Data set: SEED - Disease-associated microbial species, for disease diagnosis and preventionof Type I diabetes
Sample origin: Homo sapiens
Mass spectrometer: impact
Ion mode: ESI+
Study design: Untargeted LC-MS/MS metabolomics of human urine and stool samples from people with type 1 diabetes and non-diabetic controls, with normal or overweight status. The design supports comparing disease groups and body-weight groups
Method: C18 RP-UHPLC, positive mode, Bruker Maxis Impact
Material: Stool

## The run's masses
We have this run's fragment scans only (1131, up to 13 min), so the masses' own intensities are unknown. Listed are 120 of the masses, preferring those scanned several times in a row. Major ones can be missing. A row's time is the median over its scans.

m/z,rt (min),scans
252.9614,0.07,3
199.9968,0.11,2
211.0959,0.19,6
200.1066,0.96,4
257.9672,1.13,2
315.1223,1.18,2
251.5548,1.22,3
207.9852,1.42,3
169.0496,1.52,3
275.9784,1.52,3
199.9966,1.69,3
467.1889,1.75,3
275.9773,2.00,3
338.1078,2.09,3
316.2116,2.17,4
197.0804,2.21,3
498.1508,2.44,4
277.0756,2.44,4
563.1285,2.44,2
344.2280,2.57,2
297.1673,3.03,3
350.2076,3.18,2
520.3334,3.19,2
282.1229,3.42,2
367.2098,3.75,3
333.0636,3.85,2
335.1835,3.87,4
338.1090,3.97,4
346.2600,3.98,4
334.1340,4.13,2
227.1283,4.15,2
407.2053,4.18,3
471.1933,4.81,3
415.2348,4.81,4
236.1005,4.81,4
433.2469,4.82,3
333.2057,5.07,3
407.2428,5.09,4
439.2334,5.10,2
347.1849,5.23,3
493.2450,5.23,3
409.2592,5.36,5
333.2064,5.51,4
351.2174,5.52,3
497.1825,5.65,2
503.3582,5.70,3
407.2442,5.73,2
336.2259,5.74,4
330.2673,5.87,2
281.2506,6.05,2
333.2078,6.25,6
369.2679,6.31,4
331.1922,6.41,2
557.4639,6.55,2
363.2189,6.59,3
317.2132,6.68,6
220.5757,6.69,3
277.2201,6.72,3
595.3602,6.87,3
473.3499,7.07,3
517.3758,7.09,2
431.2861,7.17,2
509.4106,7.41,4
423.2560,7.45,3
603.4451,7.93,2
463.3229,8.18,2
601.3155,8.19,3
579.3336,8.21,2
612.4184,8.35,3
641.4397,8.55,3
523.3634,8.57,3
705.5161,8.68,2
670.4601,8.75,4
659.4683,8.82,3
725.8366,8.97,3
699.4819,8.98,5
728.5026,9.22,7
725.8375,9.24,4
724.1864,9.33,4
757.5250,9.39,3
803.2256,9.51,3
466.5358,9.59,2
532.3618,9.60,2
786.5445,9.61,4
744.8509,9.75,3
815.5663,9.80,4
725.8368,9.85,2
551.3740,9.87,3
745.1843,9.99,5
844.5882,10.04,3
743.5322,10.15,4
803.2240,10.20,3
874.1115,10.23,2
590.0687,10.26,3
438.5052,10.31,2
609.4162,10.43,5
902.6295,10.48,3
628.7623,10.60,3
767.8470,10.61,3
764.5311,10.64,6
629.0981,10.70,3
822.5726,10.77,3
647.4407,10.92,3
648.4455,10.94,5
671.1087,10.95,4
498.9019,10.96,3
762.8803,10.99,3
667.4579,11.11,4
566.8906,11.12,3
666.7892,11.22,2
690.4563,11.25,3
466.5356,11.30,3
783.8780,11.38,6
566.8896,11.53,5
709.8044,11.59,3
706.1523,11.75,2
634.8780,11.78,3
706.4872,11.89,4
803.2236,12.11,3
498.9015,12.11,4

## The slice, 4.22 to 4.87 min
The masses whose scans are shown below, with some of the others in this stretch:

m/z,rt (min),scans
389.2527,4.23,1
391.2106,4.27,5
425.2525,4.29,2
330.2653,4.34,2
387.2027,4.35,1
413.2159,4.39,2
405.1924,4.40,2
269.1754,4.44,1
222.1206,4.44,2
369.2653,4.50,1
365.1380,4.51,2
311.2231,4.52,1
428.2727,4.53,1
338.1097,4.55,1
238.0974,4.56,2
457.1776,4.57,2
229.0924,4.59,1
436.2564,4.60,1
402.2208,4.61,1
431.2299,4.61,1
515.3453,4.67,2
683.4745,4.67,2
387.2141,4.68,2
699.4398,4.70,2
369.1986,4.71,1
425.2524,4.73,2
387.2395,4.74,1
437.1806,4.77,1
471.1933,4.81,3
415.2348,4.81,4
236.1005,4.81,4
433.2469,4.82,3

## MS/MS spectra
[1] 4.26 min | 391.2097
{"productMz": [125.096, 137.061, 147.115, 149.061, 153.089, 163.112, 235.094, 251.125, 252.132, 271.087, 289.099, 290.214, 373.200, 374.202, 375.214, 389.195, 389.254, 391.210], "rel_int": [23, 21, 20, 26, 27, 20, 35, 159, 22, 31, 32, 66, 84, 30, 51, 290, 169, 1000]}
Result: Best ion formula, uncertain: C20H32NaO6+.

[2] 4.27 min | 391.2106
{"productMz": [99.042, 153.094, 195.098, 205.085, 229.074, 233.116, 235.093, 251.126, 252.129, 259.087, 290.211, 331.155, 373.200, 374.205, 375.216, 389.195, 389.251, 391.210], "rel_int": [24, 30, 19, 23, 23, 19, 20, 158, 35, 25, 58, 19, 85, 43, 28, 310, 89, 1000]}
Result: Best ion formula, uncertain: C20H32NaO6+. A better scan would help confirm this.

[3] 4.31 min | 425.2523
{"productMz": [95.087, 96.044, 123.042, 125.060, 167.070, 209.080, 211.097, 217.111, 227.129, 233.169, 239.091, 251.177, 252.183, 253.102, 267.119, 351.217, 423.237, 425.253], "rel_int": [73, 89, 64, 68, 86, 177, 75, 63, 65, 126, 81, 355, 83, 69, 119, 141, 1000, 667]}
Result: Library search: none. No confident formula. Fragments with one fitting formula: 95.087 C7H11+.

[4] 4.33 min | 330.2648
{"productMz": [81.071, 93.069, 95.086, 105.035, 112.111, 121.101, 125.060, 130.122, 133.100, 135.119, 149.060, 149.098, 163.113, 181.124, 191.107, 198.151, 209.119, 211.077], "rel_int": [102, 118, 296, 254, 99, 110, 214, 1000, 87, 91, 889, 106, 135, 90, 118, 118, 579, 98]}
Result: Best ion formula, uncertain: C18H36NO4+.
Fragment ions: 81.071 C6H9+; 93.069 C7H9+; 95.086 C7H11+; 105.035 C7H5O+; 121.101 C9H13+; 125.060 C7H9O2+; 133.100 C10H13+; 135.119 C10H15+; 149.060 C9H9O2+; 163.113 C11H15O+; 181.124 C11H17O2+; 198.151 C11H20NO2+

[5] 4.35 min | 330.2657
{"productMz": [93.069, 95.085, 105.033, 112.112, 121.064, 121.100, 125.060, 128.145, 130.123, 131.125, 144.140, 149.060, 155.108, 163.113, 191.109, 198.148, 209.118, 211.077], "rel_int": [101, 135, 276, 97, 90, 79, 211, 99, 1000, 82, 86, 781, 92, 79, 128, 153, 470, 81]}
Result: Best ion formula, uncertain: C18H36NO4+. A better scan would help confirm this.
Fragment ions: 93.069 C7H9+; 95.085 C7H11+; 105.033 C7H5O+; 112.112 C7H14N+; 121.064 C8H9O+; 121.100 C9H13+; 125.060 C7H9O2+; 128.145 C8H18N+; 130.123 C7H16NO+; 144.140 C8H18NO+; 149.060 C9H9O2+; 155.108 C9H15O2+; 163.113 C11H15O+; 198.148 C11H20NO2+

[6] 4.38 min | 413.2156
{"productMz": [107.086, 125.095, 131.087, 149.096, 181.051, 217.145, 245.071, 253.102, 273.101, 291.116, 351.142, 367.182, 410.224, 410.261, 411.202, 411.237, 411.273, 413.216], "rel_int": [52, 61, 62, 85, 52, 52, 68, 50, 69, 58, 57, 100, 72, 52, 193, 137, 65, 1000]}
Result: Best ion formula, uncertain: C19H34NaO8+. This ion alone may not settle the call.
Fragment ions: 107.086 C8H11+; 131.087 C10H11+; 149.096 C10H13O+; 181.051 C9H9O4+; 217.145 C11H21O4+; 253.102 C11H18NaO5+; 413.216 C19H34NaO8+ precursor

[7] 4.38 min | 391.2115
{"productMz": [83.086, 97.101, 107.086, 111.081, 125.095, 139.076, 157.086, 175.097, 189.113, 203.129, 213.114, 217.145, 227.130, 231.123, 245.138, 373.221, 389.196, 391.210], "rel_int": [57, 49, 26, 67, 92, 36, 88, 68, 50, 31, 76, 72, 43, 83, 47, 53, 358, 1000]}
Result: Best ion formula, uncertain: C20H32NaO6+.
Fragment ions: 83.086 C6H11+; 97.101 C7H13+; 107.086 C8H11+; 111.081 C7H11O+; 139.076 C8H11O2+; 157.086 C8H13O3+; 175.097 C8H15O4+; 189.113 C9H17O4+; 203.129 C10H19O4+; 213.114 C11H17O4+; 217.145 C11H21O4+; 227.130 C12H19O4+; 391.210 C20H32NaO6+ precursor

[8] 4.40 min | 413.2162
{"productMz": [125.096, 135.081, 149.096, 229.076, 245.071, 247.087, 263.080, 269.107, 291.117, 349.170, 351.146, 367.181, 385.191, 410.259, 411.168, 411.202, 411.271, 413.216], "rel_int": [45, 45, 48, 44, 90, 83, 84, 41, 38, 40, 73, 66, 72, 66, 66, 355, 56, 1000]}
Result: Best ion formula, uncertain: C19H34NaO8+. This ion alone may not settle the call.

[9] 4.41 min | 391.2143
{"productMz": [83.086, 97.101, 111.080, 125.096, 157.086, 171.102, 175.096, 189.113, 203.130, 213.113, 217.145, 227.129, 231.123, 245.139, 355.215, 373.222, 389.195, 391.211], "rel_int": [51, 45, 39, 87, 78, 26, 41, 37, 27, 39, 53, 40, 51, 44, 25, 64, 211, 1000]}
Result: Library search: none. Tentative formulas, best first: C23H27N4O2+, score 0.32; C22H31O6+, score 0.17; C19H35O6S+, score 0.09. Fragments with one fitting formula: 97.101 C7H13+, 83.086 C6H11+.

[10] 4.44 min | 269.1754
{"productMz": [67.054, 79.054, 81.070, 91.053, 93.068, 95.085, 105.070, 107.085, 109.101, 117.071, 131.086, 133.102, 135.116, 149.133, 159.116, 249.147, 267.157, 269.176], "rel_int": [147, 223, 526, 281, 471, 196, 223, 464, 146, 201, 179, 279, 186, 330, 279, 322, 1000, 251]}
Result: Best ion formula, uncertain: C15H25O4+.
Fragment ions: 67.054 C5H7+; 79.054 C6H7+; 81.070 C6H9+; 91.053 C7H7+; 93.068 C7H9+; 95.085 C7H11+; 105.070 C8H9+; 107.085 C8H11+; 109.101 C8H13+; 117.071 C9H9+; 131.086 C10H11+; 133.102 C10H13+; 135.116 C10H15+; 149.133 C11H17+; 159.116 C12H15+; 269.176 C15H25O4+ precursor

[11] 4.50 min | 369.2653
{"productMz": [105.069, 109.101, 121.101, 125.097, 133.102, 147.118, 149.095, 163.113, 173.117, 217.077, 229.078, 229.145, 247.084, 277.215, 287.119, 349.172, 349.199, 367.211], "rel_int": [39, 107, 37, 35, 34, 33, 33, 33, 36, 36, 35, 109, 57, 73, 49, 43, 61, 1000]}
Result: Best ion formula, uncertain: C21H37O5+. A better scan would help confirm this. Some main peaks are unassigned, so the spectrum may be mixed.

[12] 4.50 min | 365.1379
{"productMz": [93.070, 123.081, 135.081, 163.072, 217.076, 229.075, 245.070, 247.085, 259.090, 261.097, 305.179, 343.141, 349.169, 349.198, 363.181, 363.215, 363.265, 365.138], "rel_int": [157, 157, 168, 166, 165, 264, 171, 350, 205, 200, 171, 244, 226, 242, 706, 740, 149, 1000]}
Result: Composition C20H22NaO5+; not identified further. This ion alone may not settle the call.

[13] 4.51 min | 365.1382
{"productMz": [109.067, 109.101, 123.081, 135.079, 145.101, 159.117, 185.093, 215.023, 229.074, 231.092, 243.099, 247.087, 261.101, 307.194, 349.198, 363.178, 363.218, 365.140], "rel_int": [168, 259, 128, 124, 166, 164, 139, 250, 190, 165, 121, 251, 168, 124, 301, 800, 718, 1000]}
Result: Best ion formula, uncertain: C20H22NaO5+. This ion alone may not settle the call.

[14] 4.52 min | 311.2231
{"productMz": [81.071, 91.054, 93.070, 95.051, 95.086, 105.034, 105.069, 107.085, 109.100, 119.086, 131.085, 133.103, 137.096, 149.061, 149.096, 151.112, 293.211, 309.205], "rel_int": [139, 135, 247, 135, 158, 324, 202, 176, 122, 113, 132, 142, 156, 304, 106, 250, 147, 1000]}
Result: Formula only (level 4): ion C18H31O4+; adduct uncertain.
Fragment ions: 81.071 C6H9+; 91.054 C7H7+; 93.070 C7H9+; 95.051 C6H7O+; 95.086 C7H11+; 105.034 C7H5O+; 105.069 C8H9+; 107.085 C8H11+; 109.100 C8H13+; 119.086 C9H11+; 131.085 C10H11+; 133.103 C10H13+; 137.096 C9H13O+; 149.061 C9H9O2+; 149.096 C10H13O+; 151.112 C10H15O+; 293.211 C18H29O3+ loss of H2O

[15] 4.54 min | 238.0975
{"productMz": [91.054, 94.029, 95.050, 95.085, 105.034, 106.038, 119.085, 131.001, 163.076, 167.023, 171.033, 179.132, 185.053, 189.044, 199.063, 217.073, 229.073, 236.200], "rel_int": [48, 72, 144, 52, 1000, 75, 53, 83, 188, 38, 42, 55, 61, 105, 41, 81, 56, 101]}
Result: Best ion formula, uncertain: C14H12N3O+.
Fragment ions: 91.054 C7H7+; 94.029 C5H4NO+; 95.050 C6H7O+; 105.034 C7H5O+
Structure candidates for C14H11N3O [M+H]+, most likely first: 0.28 (2-amino-3H-benzimidazol-5-yl)-phenylmethanone, Nc1nc2ccc(C(=O)c3ccccc3)cc2[nH]1; 0.72 something else

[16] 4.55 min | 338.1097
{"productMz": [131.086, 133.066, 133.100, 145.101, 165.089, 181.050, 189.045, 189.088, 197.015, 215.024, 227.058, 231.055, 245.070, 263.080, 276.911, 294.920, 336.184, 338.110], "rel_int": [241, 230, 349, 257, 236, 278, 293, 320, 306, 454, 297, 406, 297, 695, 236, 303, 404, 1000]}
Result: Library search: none. No confident formula. Precursor loses C2H5NO2 to 263.080. Fragments with one fitting formula: 131.086 C10H11+.

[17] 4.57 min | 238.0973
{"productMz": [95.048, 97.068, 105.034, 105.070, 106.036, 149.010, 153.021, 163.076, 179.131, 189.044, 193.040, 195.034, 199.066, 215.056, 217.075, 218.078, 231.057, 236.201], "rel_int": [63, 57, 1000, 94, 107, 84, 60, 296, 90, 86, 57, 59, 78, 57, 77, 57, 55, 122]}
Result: Likely formula C14H11N3O ([M+H]+, ion C14H12N3O+).
Fragment ions: 95.048 C6H7O+; 105.034 C7H5O+; 105.070 C8H9+
Structure candidates for C14H11N3O [M+H]+, most likely first: 0.26 (2-amino-3H-benzimidazol-5-yl)-phenylmethanone, Nc1nc2ccc(C(=O)c3ccccc3)cc2[nH]1; 0.74 something else

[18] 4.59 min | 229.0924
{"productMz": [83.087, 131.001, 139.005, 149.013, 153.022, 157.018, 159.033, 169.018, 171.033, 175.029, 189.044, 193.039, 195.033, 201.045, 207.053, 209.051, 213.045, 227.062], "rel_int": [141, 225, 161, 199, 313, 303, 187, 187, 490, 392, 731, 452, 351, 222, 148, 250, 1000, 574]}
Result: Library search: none. No confident formula. Fragments with one fitting formula: 83.087 C6H11+.

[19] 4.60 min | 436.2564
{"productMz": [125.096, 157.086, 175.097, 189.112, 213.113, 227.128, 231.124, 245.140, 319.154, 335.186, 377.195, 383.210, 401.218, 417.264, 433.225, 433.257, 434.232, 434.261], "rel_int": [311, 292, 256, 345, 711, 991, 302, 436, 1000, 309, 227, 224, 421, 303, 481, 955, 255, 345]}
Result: Best ion formula, uncertain: C20H38NO9+.
Fragment ions: 125.096 C8H13O+; 157.086 C8H13O3+; 175.097 C8H15O4+; 189.112 C9H17O4+; 213.113 C11H17O4+; 227.128 C12H19O4+; 231.124 C11H19O5+; 245.140 C12H21O5+; 319.154 C18H23O5+; 335.186 C19H27O5+; 383.210 C20H31O7+ loss of 2 H2O + NH3; 401.218 C20H33O8+ loss of H2O + NH3

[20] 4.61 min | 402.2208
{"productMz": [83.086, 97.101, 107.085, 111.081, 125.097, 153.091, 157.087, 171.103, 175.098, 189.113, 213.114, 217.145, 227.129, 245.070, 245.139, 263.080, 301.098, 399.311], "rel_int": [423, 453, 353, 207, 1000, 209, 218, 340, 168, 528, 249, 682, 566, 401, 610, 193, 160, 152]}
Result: Best ion formula, uncertain: C20H33O8+. What was isolated is the M+1 isotope of that ion.

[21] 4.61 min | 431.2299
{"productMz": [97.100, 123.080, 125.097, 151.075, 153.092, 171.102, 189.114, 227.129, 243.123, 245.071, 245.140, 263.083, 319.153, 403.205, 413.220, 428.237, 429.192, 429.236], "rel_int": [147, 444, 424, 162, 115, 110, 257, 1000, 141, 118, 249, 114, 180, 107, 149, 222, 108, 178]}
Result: Best ion formula, uncertain: C21H35O9+.
Fragment ions: 97.100 C7H13+; 123.080 C8H11O+; 125.097 C8H13O+; 151.075 C9H11O2+; 153.092 C9H13O2+; 171.102 C9H15O3+; 189.114 C9H17O4+; 227.129 C12H19O4+; 243.123 C12H19O5+; 245.140 C12H21O5+; 319.153 C18H23O5+; 413.220 C21H33O8+ loss of H2O

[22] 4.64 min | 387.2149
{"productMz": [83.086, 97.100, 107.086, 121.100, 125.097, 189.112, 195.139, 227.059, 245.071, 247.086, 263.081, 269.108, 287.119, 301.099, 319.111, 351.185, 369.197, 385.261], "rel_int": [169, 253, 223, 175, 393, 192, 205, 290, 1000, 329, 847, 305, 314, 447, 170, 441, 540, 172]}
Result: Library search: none. No confident formula. Fragments with one fitting formula: 107.086 C8H11+, 97.100 C7H13+, 83.086 C6H11+.

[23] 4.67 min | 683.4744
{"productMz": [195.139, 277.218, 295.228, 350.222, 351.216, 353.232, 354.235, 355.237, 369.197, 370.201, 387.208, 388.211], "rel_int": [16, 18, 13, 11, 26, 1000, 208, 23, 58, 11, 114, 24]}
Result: Best ion formula, uncertain: C36H68NaO10+.

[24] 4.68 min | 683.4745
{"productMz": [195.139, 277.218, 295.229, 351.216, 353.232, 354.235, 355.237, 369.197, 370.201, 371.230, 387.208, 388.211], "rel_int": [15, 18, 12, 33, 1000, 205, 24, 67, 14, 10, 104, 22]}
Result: Best ion formula, uncertain: C36H68NaO10+.

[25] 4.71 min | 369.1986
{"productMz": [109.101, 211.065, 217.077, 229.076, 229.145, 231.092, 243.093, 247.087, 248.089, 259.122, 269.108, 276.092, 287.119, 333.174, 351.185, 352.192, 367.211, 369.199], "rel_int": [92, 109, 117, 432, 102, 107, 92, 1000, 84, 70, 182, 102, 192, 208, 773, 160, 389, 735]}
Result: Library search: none. Tentative formulas, best first: C22H26FN2O2+, score 0.16. Precursor loses H2O to 351.185, 2 H2O to 333.174.

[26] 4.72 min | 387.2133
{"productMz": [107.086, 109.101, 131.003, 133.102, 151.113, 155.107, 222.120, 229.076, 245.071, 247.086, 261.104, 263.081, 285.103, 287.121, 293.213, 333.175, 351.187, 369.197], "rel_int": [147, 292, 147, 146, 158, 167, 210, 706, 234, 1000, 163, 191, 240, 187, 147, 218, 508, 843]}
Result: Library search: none. No confident formula.

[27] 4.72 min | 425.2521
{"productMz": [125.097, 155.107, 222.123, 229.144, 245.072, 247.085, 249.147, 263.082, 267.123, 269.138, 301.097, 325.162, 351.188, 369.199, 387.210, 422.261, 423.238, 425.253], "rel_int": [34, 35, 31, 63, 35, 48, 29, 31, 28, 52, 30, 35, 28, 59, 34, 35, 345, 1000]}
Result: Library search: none. No confident formula.

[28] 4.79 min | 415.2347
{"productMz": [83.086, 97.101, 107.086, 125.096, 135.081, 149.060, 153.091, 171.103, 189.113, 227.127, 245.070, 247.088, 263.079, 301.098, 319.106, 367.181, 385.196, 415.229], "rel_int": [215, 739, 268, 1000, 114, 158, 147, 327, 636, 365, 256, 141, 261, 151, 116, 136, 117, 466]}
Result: Best ion formula, uncertain: C21H35O8+.
Fragment ions: 83.086 C6H11+; 97.101 C7H13+; 107.086 C8H11+; 125.096 C8H13O+; 135.081 C9H11O+; 149.060 C9H9O2+; 153.091 C9H13O2+; 171.103 C9H15O3+; 189.113 C9H17O4+; 227.127 C12H19O4+; 263.079 C10H15O8+; 415.229 C21H35O8+ precursor

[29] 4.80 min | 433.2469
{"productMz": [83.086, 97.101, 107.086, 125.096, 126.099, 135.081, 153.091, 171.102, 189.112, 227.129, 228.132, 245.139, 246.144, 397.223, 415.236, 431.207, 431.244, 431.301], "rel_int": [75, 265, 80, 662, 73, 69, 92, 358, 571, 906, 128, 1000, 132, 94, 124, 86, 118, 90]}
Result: Likely magnesium adduct ion: MgC18H39N3O5S+.

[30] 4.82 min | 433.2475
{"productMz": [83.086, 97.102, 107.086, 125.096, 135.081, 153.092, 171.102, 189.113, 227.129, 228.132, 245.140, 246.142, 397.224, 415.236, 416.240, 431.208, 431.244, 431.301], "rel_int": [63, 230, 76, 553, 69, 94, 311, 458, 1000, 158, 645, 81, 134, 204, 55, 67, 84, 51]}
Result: Likely magnesium adduct ion: MgC18H39N3O5S+.

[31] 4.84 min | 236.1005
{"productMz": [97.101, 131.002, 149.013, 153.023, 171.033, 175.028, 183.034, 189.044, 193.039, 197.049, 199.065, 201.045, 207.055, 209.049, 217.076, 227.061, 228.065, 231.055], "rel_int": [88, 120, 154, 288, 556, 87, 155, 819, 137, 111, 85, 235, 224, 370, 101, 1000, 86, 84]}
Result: Likely calcium adduct ion: CaC8H22NO2S+.

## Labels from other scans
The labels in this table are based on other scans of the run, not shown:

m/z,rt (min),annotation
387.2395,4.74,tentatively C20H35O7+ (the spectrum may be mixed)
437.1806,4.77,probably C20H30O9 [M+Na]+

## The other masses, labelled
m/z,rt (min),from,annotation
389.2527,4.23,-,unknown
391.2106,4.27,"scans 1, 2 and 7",tentatively C20H32NaO6+
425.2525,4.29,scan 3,unknown
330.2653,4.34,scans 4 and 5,tentatively C18H36NO4+
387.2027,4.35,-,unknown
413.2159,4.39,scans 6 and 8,tentatively C19H34NaO8+
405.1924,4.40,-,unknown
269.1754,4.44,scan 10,tentatively C15H25O4+
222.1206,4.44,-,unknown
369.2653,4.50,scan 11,tentatively C21H37O5+ (the spectrum may be mixed)
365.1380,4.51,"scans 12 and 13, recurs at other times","probably C20H22NaO5+ (perhaps background, or a peak's tail)"
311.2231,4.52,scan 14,C18H31O4+
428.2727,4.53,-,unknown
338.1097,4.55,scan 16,unknown
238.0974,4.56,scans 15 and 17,probably C14H11N3O [M+H]+
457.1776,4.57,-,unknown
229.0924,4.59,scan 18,unknown
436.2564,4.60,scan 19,tentatively C20H38NO9+
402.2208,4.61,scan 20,perhaps an isotope peak of C20H33O8+
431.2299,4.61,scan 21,tentatively C21H35O9+
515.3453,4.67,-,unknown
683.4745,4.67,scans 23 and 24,tentatively C36H68NaO10+
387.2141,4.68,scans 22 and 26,unknown
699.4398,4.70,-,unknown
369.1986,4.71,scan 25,unknown
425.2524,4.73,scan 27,unknown
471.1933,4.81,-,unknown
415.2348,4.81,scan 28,tentatively C21H35O8+
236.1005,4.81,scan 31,probably a calcium adduct ion
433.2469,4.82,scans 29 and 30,probably a magnesium adduct ion